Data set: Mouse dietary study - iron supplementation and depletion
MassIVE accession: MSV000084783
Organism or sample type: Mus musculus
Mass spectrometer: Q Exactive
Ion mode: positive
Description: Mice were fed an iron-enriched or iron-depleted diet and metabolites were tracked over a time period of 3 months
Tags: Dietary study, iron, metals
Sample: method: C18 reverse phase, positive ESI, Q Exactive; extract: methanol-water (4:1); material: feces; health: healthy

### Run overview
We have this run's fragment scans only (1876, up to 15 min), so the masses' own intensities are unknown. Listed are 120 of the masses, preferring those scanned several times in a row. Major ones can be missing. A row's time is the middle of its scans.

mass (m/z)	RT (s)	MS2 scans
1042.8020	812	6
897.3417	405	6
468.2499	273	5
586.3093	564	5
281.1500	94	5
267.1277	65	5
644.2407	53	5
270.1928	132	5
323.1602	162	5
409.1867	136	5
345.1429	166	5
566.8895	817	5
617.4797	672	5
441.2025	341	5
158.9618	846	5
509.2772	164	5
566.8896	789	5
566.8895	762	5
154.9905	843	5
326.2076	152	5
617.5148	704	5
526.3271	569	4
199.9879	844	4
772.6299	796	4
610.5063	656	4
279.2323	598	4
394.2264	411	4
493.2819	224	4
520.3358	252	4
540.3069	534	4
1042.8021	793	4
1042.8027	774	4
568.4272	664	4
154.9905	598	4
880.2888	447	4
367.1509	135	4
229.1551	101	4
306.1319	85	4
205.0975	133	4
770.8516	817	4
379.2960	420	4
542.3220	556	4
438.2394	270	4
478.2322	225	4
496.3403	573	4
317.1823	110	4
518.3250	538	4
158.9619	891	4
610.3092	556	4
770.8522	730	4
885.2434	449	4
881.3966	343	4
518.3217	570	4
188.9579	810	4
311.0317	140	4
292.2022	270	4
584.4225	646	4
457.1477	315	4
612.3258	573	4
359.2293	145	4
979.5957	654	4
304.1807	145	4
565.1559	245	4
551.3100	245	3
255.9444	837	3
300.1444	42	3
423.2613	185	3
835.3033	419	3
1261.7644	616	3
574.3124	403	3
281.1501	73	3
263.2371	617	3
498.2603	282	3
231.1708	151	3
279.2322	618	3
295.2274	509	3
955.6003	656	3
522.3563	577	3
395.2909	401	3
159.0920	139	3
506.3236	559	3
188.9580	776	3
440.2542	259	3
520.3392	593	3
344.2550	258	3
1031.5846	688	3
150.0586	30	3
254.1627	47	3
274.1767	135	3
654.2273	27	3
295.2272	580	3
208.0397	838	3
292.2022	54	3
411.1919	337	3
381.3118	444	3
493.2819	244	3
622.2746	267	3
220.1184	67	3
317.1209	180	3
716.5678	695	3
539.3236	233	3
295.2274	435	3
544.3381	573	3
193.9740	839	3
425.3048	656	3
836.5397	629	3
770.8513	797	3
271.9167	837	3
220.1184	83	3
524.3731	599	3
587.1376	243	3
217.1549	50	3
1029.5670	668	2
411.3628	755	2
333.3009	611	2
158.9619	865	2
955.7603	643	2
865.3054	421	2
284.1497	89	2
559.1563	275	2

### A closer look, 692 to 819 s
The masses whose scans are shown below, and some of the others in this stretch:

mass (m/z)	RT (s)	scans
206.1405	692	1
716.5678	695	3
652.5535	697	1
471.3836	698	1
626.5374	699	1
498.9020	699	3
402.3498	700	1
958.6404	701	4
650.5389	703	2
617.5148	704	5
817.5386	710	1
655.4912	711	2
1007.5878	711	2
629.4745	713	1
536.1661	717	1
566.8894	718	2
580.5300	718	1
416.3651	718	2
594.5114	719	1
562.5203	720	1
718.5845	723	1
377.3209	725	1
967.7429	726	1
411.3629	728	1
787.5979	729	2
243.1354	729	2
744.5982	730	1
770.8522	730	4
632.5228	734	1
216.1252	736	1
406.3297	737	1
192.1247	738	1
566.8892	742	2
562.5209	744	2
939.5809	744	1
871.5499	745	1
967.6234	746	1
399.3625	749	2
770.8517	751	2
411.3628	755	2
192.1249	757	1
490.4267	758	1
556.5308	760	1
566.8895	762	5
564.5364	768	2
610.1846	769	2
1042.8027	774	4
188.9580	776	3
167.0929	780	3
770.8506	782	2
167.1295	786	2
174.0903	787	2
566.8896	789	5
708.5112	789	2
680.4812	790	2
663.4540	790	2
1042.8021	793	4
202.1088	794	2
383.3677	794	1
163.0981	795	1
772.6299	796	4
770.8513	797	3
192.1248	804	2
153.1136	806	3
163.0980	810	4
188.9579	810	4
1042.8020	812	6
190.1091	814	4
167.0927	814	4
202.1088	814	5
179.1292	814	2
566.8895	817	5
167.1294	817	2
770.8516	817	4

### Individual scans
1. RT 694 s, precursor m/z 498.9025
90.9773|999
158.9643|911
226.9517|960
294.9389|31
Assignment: Likely salt cluster ion.

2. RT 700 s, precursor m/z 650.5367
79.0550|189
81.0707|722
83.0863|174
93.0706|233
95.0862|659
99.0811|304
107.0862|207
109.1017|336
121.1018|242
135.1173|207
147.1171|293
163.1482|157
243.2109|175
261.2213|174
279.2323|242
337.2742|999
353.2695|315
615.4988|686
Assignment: Ion formula probably C39H72NO6+.
Peak formulas, by exact mass:
615.4988 C39H67O5+ (loss of H2O + NH3)
353.2695 C21H37O4+
337.2742 C21H37O3+
279.2323 C18H31O2+
261.2213 C18H29O+
243.2109 C18H27+
163.1482 C12H19+
147.1171 C11H15+
135.1173 C10H15+
121.1018 C9H13+
109.1017 C8H13+
107.0862 C8H11+
99.0811 C6H11O+
95.0862 C7H11+
93.0706 C7H9+
83.0863 C6H11+
81.0707 C6H9+
79.0550 C6H7+

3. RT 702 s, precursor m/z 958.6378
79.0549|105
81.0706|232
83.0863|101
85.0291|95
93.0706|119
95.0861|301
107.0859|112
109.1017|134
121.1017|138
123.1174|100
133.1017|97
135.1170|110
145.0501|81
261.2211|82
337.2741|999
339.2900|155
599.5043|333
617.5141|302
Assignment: Low-mass fragments fit 135.1170 C10H15+, 133.1017 C10H13+, 123.1174 C9H15+, 121.1017 C9H13+, 109.1017 C8H13+, 107.0859 C8H11+, 95.0861 C7H11+, 93.0706 C7H9+, 85.0291 C4H5O2+, 83.0863 C6H11+, 81.0706 C6H9+, 79.0549 C6H7+.

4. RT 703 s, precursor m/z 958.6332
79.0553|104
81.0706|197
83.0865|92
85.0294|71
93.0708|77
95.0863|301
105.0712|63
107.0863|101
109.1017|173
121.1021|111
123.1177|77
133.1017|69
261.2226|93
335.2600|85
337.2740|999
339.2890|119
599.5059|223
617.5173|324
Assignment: Low-mass fragments fit 133.1017 C10H13+, 123.1177 C9H15+, 121.1021 C9H13+, 109.1017 C8H13+, 107.0863 C8H11+, 95.0863 C7H11+, 93.0708 C7H9+, 85.0294 C4H5O2+, 83.0865 C6H11+, 81.0706 C6H9+.

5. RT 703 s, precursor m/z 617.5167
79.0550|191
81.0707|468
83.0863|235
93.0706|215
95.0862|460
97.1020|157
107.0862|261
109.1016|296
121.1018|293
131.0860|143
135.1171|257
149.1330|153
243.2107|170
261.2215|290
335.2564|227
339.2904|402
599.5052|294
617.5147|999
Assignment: Ion formula probably C39H69O5+.
Peak formulas, by exact mass:
617.5147 precursor
599.5052 C39H67O4+ (loss of H2O)
339.2904 C21H39O3+
261.2215 C18H29O+
243.2107 C18H27+
149.1330 C11H17+
135.1171 C10H15+
131.0860 C10H11+
121.1018 C9H13+
109.1016 C8H13+
107.0862 C8H11+
97.1020 C7H13+
95.0862 C7H11+
93.0706 C7H9+
83.0863 C6H11+
81.0707 C6H9+
79.0550 C6H7+

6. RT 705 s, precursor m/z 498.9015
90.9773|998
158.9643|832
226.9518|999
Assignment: Likely salt cluster ion.

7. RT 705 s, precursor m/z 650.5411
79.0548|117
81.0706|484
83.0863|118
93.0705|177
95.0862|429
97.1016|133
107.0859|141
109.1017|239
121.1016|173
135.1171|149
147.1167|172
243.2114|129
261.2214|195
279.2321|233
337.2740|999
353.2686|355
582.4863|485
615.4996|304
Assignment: Low-mass fragments fit 147.1167 C11H15+, 135.1171 C10H15+, 121.1016 C9H13+, 109.1017 C8H13+, 107.0859 C8H11+, 97.1016 C7H13+, 95.0862 C7H11+, 93.0705 C7H9+, 83.0863 C6H11+, 81.0706 C6H9+, 79.0548 C6H7+.

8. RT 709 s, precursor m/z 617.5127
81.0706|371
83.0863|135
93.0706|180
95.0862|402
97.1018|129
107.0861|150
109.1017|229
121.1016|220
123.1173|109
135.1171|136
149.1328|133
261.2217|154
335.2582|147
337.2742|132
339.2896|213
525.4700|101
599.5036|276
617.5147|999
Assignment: Ion formula probably C39H69O5+.
Peak formulas, by exact mass:
617.5147 precursor
599.5036 C39H67O4+ (loss of H2O)
525.4700 C36H61O2+ (loss of C3H8O3)
339.2896 C21H39O3+
337.2742 C21H37O3+
335.2582 C21H35O3+
261.2217 C18H29O+
149.1328 C11H17+
135.1171 C10H15+
123.1173 C9H15+
121.1016 C9H13+
109.1017 C8H13+
107.0861 C8H11+
97.1018 C7H13+
95.0862 C7H11+
93.0706 C7H9+
83.0863 C6H11+
81.0706 C6H9+

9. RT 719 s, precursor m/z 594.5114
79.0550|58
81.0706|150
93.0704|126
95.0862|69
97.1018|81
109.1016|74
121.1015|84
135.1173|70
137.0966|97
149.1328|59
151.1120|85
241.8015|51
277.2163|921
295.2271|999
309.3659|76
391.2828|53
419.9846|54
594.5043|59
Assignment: Ion C36H68NO5+, likely [M+NH4]+ of C36H64O5; structure open.
Peak formulas, by exact mass:
594.5043 precursor
295.2271 C18H31O3+
277.2163 C18H29O2+
151.1120 C10H15O+
149.1328 C11H17+
137.0966 C9H13O+
135.1173 C10H15+
121.1015 C9H13+
109.1016 C8H13+
97.1018 C7H13+
95.0862 C7H11+
93.0704 C7H9+
81.0706 C6H9+
79.0550 C6H7+

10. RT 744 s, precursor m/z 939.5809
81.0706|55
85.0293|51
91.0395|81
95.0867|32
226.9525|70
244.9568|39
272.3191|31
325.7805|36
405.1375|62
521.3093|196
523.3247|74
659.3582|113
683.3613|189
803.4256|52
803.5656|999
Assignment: Low-mass fragments fit 91.0395 C3H7O3+, 85.0293 C4H5O2+, 81.0706 C6H9+.

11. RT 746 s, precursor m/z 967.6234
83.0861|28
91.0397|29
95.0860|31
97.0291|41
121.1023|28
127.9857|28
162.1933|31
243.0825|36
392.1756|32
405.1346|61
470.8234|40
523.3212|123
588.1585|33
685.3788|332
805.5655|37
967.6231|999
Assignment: Low-mass fragments fit 121.1023 C9H13+, 97.0291 C5H5O2+, 95.0860 C7H11+, 91.0397 C3H7O3+, 83.0861 C6H11+.

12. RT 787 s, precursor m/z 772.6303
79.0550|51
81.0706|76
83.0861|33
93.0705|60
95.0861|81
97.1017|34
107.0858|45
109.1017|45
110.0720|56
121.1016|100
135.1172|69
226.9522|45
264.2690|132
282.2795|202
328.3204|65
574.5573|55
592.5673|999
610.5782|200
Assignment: A weak lead: HexCer 38:1;O3, C44H85NO9, [M+H]+.
Peak formulas, by exact mass:
610.5782 C38H76NO4+ (loss of C6H10O5)
592.5673 C38H74NO3+ (loss of C6H12O6)
574.5573 C38H72NO2+ (loss of C6H14O7)
282.2795 C18H36NO+
264.2690 C18H34N+
135.1172 C10H15+
121.1016 C9H13+
109.1017 C8H13+
107.0858 C8H11+
95.0861 C7H11+
93.0705 C7H9+
81.0706 C6H9+
79.0550 C6H7+

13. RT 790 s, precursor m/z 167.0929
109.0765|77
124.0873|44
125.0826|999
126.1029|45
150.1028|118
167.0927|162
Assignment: Ion C7H11N4O+, likely [M+H]+ of C7H10N4O; structure open.
Peak formulas, by exact mass:
167.0927 precursor
125.0826 C5H9N4+ (loss of C2H2O)
124.0873 C6H10N3+ (loss of HNCO)
109.0765 C6H9N2+ (loss of CH2N2O)
Ranked candidates for C7H10N4O [M+H]+:
CC(=O)Nc1nc(C)nc(C)n1 (in silico) (6%)
CC(=O)Nc1nnc(C)c(C)n1 (in silico) (5%)
N-[6-(methylamino)pyrimidin-4-yl]acetamide, CNc1cc(NC(C)=O)ncn1 (4%)
not listed (85%)

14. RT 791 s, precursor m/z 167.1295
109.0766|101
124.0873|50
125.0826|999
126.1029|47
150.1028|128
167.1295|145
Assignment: Ion C8H15N4+, likely [M+H]+ of C8H14N4; structure open.
Peak formulas, by exact mass:
167.1295 precursor
150.1028 C8H12N3+ (loss of NH3)
126.1029 C6H12N3+ (loss of C2H3N)
125.0826 C5H9N4+ (loss of C3H6)
124.0873 C6H10N3+ (loss of C2H5N)
109.0766 C6H9N2+ (loss of C2H6N2)

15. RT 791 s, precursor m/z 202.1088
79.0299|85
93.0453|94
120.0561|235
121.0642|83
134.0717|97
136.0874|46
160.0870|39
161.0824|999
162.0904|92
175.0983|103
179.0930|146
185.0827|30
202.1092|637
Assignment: Ion formula C10H12N5+; adduct and structure open.
Peak formulas, by exact mass:
202.1092 precursor
175.0983 C9H11N4+ (loss of HCN)
161.0824 C8H9N4+ (loss of C2H3N)
136.0874 C7H10N3+ (loss of C3H2N2)
134.0717 C7H8N3+ (loss of C3H4N2)
120.0561 C6H6N3+ (loss of C4H6N2)
93.0453 C5H5N2+ (loss of C5H7N3)
79.0299 C4H3N2+ (loss of C6H9N3)

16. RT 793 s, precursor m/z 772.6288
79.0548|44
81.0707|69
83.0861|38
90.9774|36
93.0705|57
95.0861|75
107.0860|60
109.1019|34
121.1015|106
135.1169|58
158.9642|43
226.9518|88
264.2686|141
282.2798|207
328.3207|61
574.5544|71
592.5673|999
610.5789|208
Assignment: Ion formula C44H86NO9+; adduct and structure open.
Peak formulas, by exact mass:
610.5789 C38H76NO4+ (loss of C6H10O5)
592.5673 C38H74NO3+ (loss of C6H12O6)
328.3207 C20H42NO2+
282.2798 C18H36NO+
264.2686 C18H34N+
135.1169 C10H15+
121.1015 C9H13+
107.0860 C8H11+
95.0861 C7H11+
93.0705 C7H9+
81.0707 C6H9+
79.0548 C6H7+

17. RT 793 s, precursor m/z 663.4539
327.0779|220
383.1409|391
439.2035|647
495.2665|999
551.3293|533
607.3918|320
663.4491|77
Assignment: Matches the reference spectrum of Tris(2,4-di-tert-butylphenyl)phosphate. Formula C42H63O4P, ion [M+H]+, structure c1(C(C)(C)C)ccc(OP(=O)(Oc2ccc(C(C)(C)C)cc2C(C)(C)C)Oc2ccc(C(C)(C)C)cc2C(C)(C)C)c(C(C)(C)C)c1.
Peak formulas, by exact mass:
663.4491 precursor
607.3918 C38H56O4P+ (loss of C4H8)
551.3293 C34H48O4P+ (loss of C8H16)
495.2665 C30H40O4P+ (loss of C12H24)
439.2035 C26H32O4P+
383.1409 C22H24O4P+

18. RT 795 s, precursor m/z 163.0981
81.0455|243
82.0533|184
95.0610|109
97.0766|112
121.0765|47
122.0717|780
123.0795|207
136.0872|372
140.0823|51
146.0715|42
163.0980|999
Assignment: Ion formula C8H11N4+; adduct and structure open.
Peak formulas, by exact mass:
163.0980 precursor
146.0715 C8H8N3+ (loss of NH3)
136.0872 C7H10N3+ (loss of HCN)
123.0795 C6H9N3+•
122.0717 C6H8N3+ (loss of C2H3N)
121.0765 C7H9N2+ (loss of CH2N2)
97.0766 C5H9N2+ (loss of C3H2N2)
95.0610 C5H7N2+ (loss of C3H4N2)
81.0455 C4H5N2+ (loss of C4H6N2)

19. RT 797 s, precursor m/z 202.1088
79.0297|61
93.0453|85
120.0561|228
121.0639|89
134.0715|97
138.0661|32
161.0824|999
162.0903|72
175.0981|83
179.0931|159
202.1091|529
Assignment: Ion formula C10H12N5+; adduct and structure open.
Peak formulas, by exact mass:
202.1091 precursor
175.0981 C9H11N4+ (loss of HCN)
161.0824 C8H9N4+ (loss of C2H3N)
134.0715 C7H8N3+ (loss of C3H4N2)
120.0561 C6H6N3+ (loss of C4H6N2)
93.0453 C5H5N2+ (loss of C5H7N3)
79.0297 C4H3N2+ (loss of C6H9N3)

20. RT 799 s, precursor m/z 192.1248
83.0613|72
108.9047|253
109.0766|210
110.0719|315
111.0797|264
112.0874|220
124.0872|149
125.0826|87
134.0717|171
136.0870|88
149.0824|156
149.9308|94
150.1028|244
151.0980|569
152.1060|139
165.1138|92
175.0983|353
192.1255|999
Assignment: Ion formula C9H14N5+; adduct and structure open.
Peak formulas, by exact mass:
192.1255 precursor
175.0983 C9H11N4+ (loss of NH3)
165.1138 C8H13N4+ (loss of HCN)
152.1060 C7H12N4+•
151.0980 C7H11N4+ (loss of C2H3N)
150.1028 C8H12N3+ (loss of CH2N2)
149.0824 C7H9N4+ (loss of C2H5N)
136.0870 C7H10N3+ (loss of C2H4N2)
134.0717 C7H8N3+ (loss of C2H6N2)
125.0826 C5H9N4+ (loss of C4H5N)
124.0872 C6H10N3+ (loss of C3H4N2)
112.0874 C5H10N3+ (loss of C4H4N2)
110.0719 C5H8N3+ (loss of C4H6N2)
109.0766 C6H9N2+ (loss of C3H5N3)
83.0613 C4H7N2+ (loss of C5H7N3)

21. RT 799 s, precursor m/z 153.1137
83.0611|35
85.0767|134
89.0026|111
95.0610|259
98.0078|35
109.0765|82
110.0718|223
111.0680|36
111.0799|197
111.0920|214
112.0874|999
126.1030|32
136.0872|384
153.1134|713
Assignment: Ion formula C7H13N4+; adduct and structure open.
Peak formulas, by exact mass:
153.1134 precursor
136.0872 C7H10N3+ (loss of NH3)
112.0874 C5H10N3+ (loss of C2H3N)
111.0920 C6H11N2+ (loss of CH2N2)
110.0718 C5H8N3+ (loss of C2H5N)
109.0765 C6H9N2+ (loss of CH4N2)
95.0610 C5H7N2+ (loss of C2H6N2)
85.0767 C4H9N2+ (loss of C3H4N2)

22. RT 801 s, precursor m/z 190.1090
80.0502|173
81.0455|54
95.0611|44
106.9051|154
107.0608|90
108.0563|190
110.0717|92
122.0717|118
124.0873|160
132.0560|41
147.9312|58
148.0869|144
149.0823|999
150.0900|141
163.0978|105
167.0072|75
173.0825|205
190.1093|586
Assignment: Ion formula C9H12N5+; adduct and structure open.
Peak formulas, by exact mass:
190.1093 precursor
173.0825 C9H9N4+ (loss of NH3)
163.0978 C8H11N4+ (loss of HCN)
150.0900 C7H10N4+•
149.0823 C7H9N4+ (loss of C2H3N)
148.0869 C8H10N3+ (loss of CH2N2)
132.0560 C7H6N3+ (loss of C2H6N2)
124.0873 C6H10N3+ (loss of C3H2N2)
122.0717 C6H8N3+ (loss of C3H4N2)
110.0717 C5H8N3+ (loss of C4H4N2)
108.0563 C5H6N3+ (loss of C4H6N2)
107.0608 C6H7N2+ (loss of C3H5N3)
95.0611 C5H7N2+ (loss of C4H5N3)
81.0455 C4H5N2+ (loss of C5H7N3)
80.0502 C5H6N+ (loss of C4H6N4)

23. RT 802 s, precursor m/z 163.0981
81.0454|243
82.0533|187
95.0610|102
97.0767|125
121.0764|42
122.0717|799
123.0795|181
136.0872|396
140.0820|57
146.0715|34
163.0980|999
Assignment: Ion formula C8H11N4+; adduct and structure open.
Peak formulas, by exact mass:
163.0980 precursor
146.0715 C8H8N3+ (loss of NH3)
136.0872 C7H10N3+ (loss of HCN)
123.0795 C6H9N3+•
122.0717 C6H8N3+ (loss of C2H3N)
121.0764 C7H9N2+ (loss of CH2N2)
97.0767 C5H9N2+ (loss of C3H2N2)
95.0610 C5H7N2+ (loss of C3H4N2)
81.0454 C4H5N2+ (loss of C4H6N2)

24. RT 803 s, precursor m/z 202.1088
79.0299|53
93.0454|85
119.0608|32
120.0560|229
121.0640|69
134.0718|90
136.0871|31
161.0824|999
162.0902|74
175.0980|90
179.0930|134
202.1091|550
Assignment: Ion formula C10H12N5+; adduct and structure open.
Peak formulas, by exact mass:
202.1091 precursor
175.0980 C9H11N4+ (loss of HCN)
161.0824 C8H9N4+ (loss of C2H3N)
134.0718 C7H8N3+ (loss of C3H4N2)
120.0560 C6H6N3+ (loss of C4H6N2)
93.0454 C5H5N2+ (loss of C5H7N3)
79.0299 C4H3N2+ (loss of C6H9N3)

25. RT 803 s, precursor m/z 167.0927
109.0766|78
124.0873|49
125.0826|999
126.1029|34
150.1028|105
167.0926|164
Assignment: Ion C7H11N4O+, likely [M+H]+ of C7H10N4O; structure open.
Peak formulas, by exact mass:
167.0926 precursor
125.0826 C5H9N4+ (loss of C2H2O)
124.0873 C6H10N3+ (loss of HNCO)
109.0766 C6H9N2+ (loss of CH2N2O)
Ranked candidates for C7H10N4O [M+H]+:
CC(=O)Nc1nc(C)nc(C)n1 (in silico) (6%)
CC(=O)Nc1nnc(C)c(C)n1 (in silico) (5%)
N-[6-(methylamino)pyrimidin-4-yl]acetamide, CNc1cc(NC(C)=O)ncn1 (4%)
not listed (85%)

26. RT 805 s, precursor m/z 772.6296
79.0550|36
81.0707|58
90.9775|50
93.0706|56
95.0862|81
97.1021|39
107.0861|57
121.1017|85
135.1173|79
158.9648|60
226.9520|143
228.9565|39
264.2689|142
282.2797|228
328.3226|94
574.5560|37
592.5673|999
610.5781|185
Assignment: Ion formula C44H86NO9+; adduct and structure open.
Peak formulas, by exact mass:
610.5781 C38H76NO4+ (loss of C6H10O5)
592.5673 C38H74NO3+ (loss of C6H12O6)
328.3226 C20H42NO2+
282.2797 C18H36NO+
264.2689 C18H34N+
135.1173 C10H15+
121.1017 C9H13+
107.0861 C8H11+
95.0862 C7H11+
93.0706 C7H9+
81.0707 C6H9+

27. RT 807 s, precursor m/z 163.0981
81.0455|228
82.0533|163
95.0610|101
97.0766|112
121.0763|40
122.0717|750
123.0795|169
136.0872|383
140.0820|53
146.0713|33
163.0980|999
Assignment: Ion formula C8H11N4+; adduct and structure open.
Peak formulas, by exact mass:
163.0980 precursor
146.0713 C8H8N3+ (loss of NH3)
136.0872 C7H10N3+ (loss of HCN)
123.0795 C6H9N3+•
122.0717 C6H8N3+ (loss of C2H3N)
121.0763 C7H9N2+ (loss of CH2N2)
97.0766 C5H9N2+ (loss of C3H2N2)
95.0610 C5H7N2+ (loss of C3H4N2)
81.0455 C4H5N2+ (loss of C4H6N2)

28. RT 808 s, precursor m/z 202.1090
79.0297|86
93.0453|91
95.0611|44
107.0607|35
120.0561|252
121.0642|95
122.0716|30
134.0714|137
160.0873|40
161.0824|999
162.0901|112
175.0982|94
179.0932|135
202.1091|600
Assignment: Ion formula C10H12N5+; adduct and structure open.
Peak formulas, by exact mass:
202.1091 precursor
175.0982 C9H11N4+ (loss of HCN)
162.0901 C8H10N4+•
161.0824 C8H9N4+ (loss of C2H3N)
160.0873 C9H10N3+ (loss of CH2N2)
134.0714 C7H8N3+ (loss of C3H4N2)
120.0561 C6H6N3+ (loss of C4H6N2)
95.0611 C5H7N2+ (loss of C5H5N3)
93.0453 C5H5N2+ (loss of C5H7N3)
79.0297 C4H3N2+ (loss of C6H9N3)

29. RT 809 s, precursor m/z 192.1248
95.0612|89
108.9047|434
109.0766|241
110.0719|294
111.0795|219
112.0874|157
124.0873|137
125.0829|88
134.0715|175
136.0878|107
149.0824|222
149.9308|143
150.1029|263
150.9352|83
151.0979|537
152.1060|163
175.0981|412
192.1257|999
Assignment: Ion formula C9H14N5+; adduct and structure open.
Peak formulas, by exact mass:
192.1257 precursor
175.0981 C9H11N4+ (loss of NH3)
152.1060 C7H12N4+•
151.0979 C7H11N4+ (loss of C2H3N)
150.1029 C8H12N3+ (loss of CH2N2)
149.0824 C7H9N4+ (loss of C2H5N)
136.0878 C7H10N3+ (loss of C2H4N2)
134.0715 C7H8N3+ (loss of C2H6N2)
125.0829 C5H9N4+ (loss of C4H5N)
124.0873 C6H10N3+ (loss of C3H4N2)
112.0874 C5H10N3+ (loss of C4H4N2)
110.0719 C5H8N3+ (loss of C4H6N2)
109.0766 C6H9N2+ (loss of C3H5N3)
95.0612 C5H7N2+ (loss of C4H7N3)

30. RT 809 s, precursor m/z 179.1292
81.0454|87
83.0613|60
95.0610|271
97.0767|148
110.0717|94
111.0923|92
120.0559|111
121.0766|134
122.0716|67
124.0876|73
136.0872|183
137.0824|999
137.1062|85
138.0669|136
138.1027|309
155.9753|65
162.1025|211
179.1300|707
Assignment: Ion formula C9H15N4+; adduct and structure open.
Peak formulas, by exact mass:
179.1300 precursor
162.1025 C9H12N3+ (loss of NH3)
138.1027 C7H12N3+ (loss of C2H3N)
137.0824 C6H9N4+ (loss of C3H6)
136.0872 C7H10N3+ (loss of C2H5N)
124.0876 C6H10N3+ (loss of C3H5N)
122.0716 C6H8N3+ (loss of C3H7N)
121.0766 C7H9N2+ (loss of C2H6N2)
120.0559 C6H6N3+ (loss of C3H9N)
111.0923 C6H11N2+ (loss of C3H4N2)
110.0717 C5H8N3+ (loss of C4H7N)
97.0767 C5H9N2+ (loss of C4H6N2)
95.0610 C5H7N2+ (loss of C4H8N2)
83.0613 C4H7N2+ (loss of C5H8N2)
81.0454 C4H5N2+ (loss of C5H10N2)

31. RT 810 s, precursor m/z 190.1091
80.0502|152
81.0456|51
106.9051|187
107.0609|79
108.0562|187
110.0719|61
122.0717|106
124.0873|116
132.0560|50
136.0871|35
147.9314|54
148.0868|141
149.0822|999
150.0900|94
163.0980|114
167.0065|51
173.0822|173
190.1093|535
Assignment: Ion formula C9H12N5+; adduct and structure open.
Peak formulas, by exact mass:
190.1093 precursor
173.0822 C9H9N4+ (loss of NH3)
163.0980 C8H11N4+ (loss of HCN)
149.0822 C7H9N4+ (loss of C2H3N)
148.0868 C8H10N3+ (loss of CH2N2)
132.0560 C7H6N3+ (loss of C2H6N2)
124.0873 C6H10N3+ (loss of C3H2N2)
122.0717 C6H8N3+ (loss of C3H4N2)
110.0719 C5H8N3+ (loss of C4H4N2)
108.0562 C5H6N3+ (loss of C4H6N2)
107.0609 C6H7N2+ (loss of C3H5N3)
81.0456 C4H5N2+ (loss of C5H7N3)
80.0502 C5H6N+ (loss of C4H6N4)

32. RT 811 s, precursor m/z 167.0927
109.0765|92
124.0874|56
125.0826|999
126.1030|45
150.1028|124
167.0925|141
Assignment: Ion C7H11N4O+, likely [M+H]+ of C7H10N4O; structure open.
Peak formulas, by exact mass:
167.0925 precursor
125.0826 C5H9N4+ (loss of C2H2O)
124.0874 C6H10N3+ (loss of HNCO)
109.0765 C6H9N2+ (loss of CH2N2O)
Ranked candidates for C7H10N4O [M+H]+:
CC(=O)Nc1nc(C)nc(C)n1 (in silico) (6%)
CC(=O)Nc1nnc(C)c(C)n1 (in silico) (5%)
N-[6-(methylamino)pyrimidin-4-yl]acetamide, CNc1cc(NC(C)=O)ncn1 (4%)
not listed (85%)

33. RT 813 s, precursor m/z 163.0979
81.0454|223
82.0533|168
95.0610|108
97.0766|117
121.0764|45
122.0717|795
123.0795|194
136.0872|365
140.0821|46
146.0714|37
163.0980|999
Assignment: Ion formula C8H11N4+; adduct and structure open.
Peak formulas, by exact mass:
163.0980 precursor
146.0714 C8H8N3+ (loss of NH3)
136.0872 C7H10N3+ (loss of HCN)
123.0795 C6H9N3+•
122.0717 C6H8N3+ (loss of C2H3N)
121.0764 C7H9N2+ (loss of CH2N2)
97.0766 C5H9N2+ (loss of C3H2N2)
95.0610 C5H7N2+ (loss of C3H4N2)
81.0454 C4H5N2+ (loss of C4H6N2)

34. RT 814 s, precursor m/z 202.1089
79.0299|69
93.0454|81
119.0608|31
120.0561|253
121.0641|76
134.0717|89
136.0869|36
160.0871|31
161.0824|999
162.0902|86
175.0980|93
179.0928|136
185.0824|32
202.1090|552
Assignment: Ion formula C10H12N5+; adduct and structure open.
Peak formulas, by exact mass:
202.1090 precursor
175.0980 C9H11N4+ (loss of HCN)
161.0824 C8H9N4+ (loss of C2H3N)
134.0717 C7H8N3+ (loss of C3H4N2)
120.0561 C6H6N3+ (loss of C4H6N2)
93.0454 C5H5N2+ (loss of C5H7N3)
79.0299 C4H3N2+ (loss of C6H9N3)

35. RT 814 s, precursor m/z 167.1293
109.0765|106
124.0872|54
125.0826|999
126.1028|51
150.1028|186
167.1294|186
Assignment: Ion C8H15N4+, likely [M+H]+ of C8H14N4; structure open.
Peak formulas, by exact mass:
167.1294 precursor
150.1028 C8H12N3+ (loss of NH3)
126.1028 C6H12N3+ (loss of C2H3N)
125.0826 C5H9N4+ (loss of C3H6)
124.0872 C6H10N3+ (loss of C2H5N)
109.0765 C6H9N2+ (loss of C2H6N2)

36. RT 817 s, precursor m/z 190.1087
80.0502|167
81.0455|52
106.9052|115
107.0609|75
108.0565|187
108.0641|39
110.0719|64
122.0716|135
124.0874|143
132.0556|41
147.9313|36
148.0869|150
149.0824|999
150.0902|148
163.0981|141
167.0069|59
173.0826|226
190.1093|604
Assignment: Ion formula C9H12N5+; adduct and structure open.
Peak formulas, by exact mass:
190.1093 precursor
173.0826 C9H9N4+ (loss of NH3)
163.0981 C8H11N4+ (loss of HCN)
150.0902 C7H10N4+•
149.0824 C7H9N4+ (loss of C2H3N)
148.0869 C8H10N3+ (loss of CH2N2)
132.0556 C7H6N3+ (loss of C2H6N2)
124.0874 C6H10N3+ (loss of C3H2N2)
122.0716 C6H8N3+ (loss of C3H4N2)
110.0719 C5H8N3+ (loss of C4H4N2)
108.0565 C5H6N3+ (loss of C4H6N2)
107.0609 C6H7N2+ (loss of C3H5N3)
81.0455 C4H5N2+ (loss of C5H7N3)
80.0502 C5H6N+ (loss of C4H6N4)

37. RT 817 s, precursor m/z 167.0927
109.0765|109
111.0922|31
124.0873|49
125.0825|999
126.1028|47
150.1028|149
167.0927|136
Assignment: Ion C7H11N4O+, likely [M+H]+ of C7H10N4O; structure open.
Peak formulas, by exact mass:
167.0927 precursor
125.0825 C5H9N4+ (loss of C2H2O)
124.0873 C6H10N3+ (loss of HNCO)
109.0765 C6H9N2+ (loss of CH2N2O)
Ranked candidates for C7H10N4O [M+H]+:
CC(=O)Nc1nc(C)nc(C)n1 (in silico) (9%)
CC(=O)Nc1nnc(C)c(C)n1 (in silico) (5%)
N-(4-amino-2-methylpyrimidin-5-yl)acetamide, CC(=O)Nc1cnc(C)nc1N (4%)
not listed (82%)

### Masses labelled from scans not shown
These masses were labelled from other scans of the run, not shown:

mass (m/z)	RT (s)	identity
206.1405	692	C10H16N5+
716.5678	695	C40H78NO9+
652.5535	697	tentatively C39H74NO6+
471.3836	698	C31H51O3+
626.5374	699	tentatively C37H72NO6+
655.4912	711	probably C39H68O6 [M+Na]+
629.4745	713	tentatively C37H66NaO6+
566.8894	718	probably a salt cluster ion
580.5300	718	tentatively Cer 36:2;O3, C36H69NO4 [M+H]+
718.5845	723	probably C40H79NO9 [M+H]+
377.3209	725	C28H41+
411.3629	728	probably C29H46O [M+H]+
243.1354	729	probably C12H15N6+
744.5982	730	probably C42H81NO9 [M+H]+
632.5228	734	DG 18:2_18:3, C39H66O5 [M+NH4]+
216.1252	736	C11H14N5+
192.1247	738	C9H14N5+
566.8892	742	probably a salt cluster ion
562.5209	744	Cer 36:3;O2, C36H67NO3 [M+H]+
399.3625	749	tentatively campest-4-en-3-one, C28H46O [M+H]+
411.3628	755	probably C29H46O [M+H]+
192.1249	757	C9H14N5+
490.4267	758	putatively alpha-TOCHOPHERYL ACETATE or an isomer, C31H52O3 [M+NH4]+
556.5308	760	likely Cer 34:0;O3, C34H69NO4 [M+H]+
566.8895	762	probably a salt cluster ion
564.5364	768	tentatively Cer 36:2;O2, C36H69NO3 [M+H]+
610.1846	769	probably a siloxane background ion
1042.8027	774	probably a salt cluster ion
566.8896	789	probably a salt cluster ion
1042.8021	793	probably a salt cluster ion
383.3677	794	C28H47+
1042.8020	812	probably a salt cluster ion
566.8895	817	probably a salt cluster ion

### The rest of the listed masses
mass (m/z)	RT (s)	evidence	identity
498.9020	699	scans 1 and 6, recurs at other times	probably a salt cluster ion (perhaps background, or a peak's tail)
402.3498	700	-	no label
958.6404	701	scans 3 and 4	no label
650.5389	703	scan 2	tentatively C39H72NO6+
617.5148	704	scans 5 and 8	tentatively C39H69O5+
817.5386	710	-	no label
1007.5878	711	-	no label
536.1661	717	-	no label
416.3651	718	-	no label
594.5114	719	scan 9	probably C36H64O5 [M+NH4]+
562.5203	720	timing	probably [M+H-H2O]+ of the molecule that gives 580.5300 (tentatively Cer 36:2;O3)
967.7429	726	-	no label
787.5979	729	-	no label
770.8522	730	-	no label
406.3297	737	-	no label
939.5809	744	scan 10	no label
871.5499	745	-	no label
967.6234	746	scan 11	no label
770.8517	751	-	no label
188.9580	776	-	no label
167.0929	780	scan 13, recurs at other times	probably C7H10N4O [M+H]+ (perhaps background, or a peak's tail)
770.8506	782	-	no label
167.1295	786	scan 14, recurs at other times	probably C8H14N4 [M+H]+ (perhaps background, or a peak's tail)
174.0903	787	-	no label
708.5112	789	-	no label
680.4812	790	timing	probably [M+NH4]+ of the molecule that gives 663.4540 (putatively Tris(2,4-di-tert-butylphenyl)phosphate), usually a lab contaminant
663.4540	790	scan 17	putatively Tris(2,4-di-tert-butylphenyl)phosphate, C42H63O4P [M+H]+, usually a lab contaminant
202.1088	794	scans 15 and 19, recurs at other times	C10H12N5+ (perhaps background, or a peak's tail)
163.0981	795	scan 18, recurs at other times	C8H11N4+ (perhaps background, or a peak's tail)
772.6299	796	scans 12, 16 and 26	tentatively HexCer 38:1;O3, C44H85NO9 [M+H]+
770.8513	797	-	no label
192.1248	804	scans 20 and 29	C9H14N5+
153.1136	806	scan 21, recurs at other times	C7H13N4+ (perhaps background, or a peak's tail)
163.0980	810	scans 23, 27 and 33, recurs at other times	C8H11N4+ (perhaps background, or a peak's tail)
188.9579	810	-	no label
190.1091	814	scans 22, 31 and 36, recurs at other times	C9H12N5+ (perhaps background, or a peak's tail)
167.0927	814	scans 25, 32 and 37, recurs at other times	probably C7H10N4O [M+H]+ (perhaps background, or a peak's tail)
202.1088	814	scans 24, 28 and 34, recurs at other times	C10H12N5+ (perhaps background, or a peak's tail)
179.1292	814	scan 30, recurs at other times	C9H15N4+ (perhaps background, or a peak's tail)
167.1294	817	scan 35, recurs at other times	probably C8H14N4 [M+H]+ (perhaps background, or a peak's tail)
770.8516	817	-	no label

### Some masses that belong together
- At 718 s, 2 masses probably come from one molecule, tentatively Cer 36:2;O3 (C36H69NO4): 580.5300 [M+H]+ and 562.5203 [M+H-H2O]+.
- At 790 s, 2 masses probably come from one molecule, putatively Tris(2,4-di-tert-butylphenyl)phosphate (C42H63O4P), usually a lab contaminant: 663.4540 [M+H]+ and 680.4812 [M+NH4]+.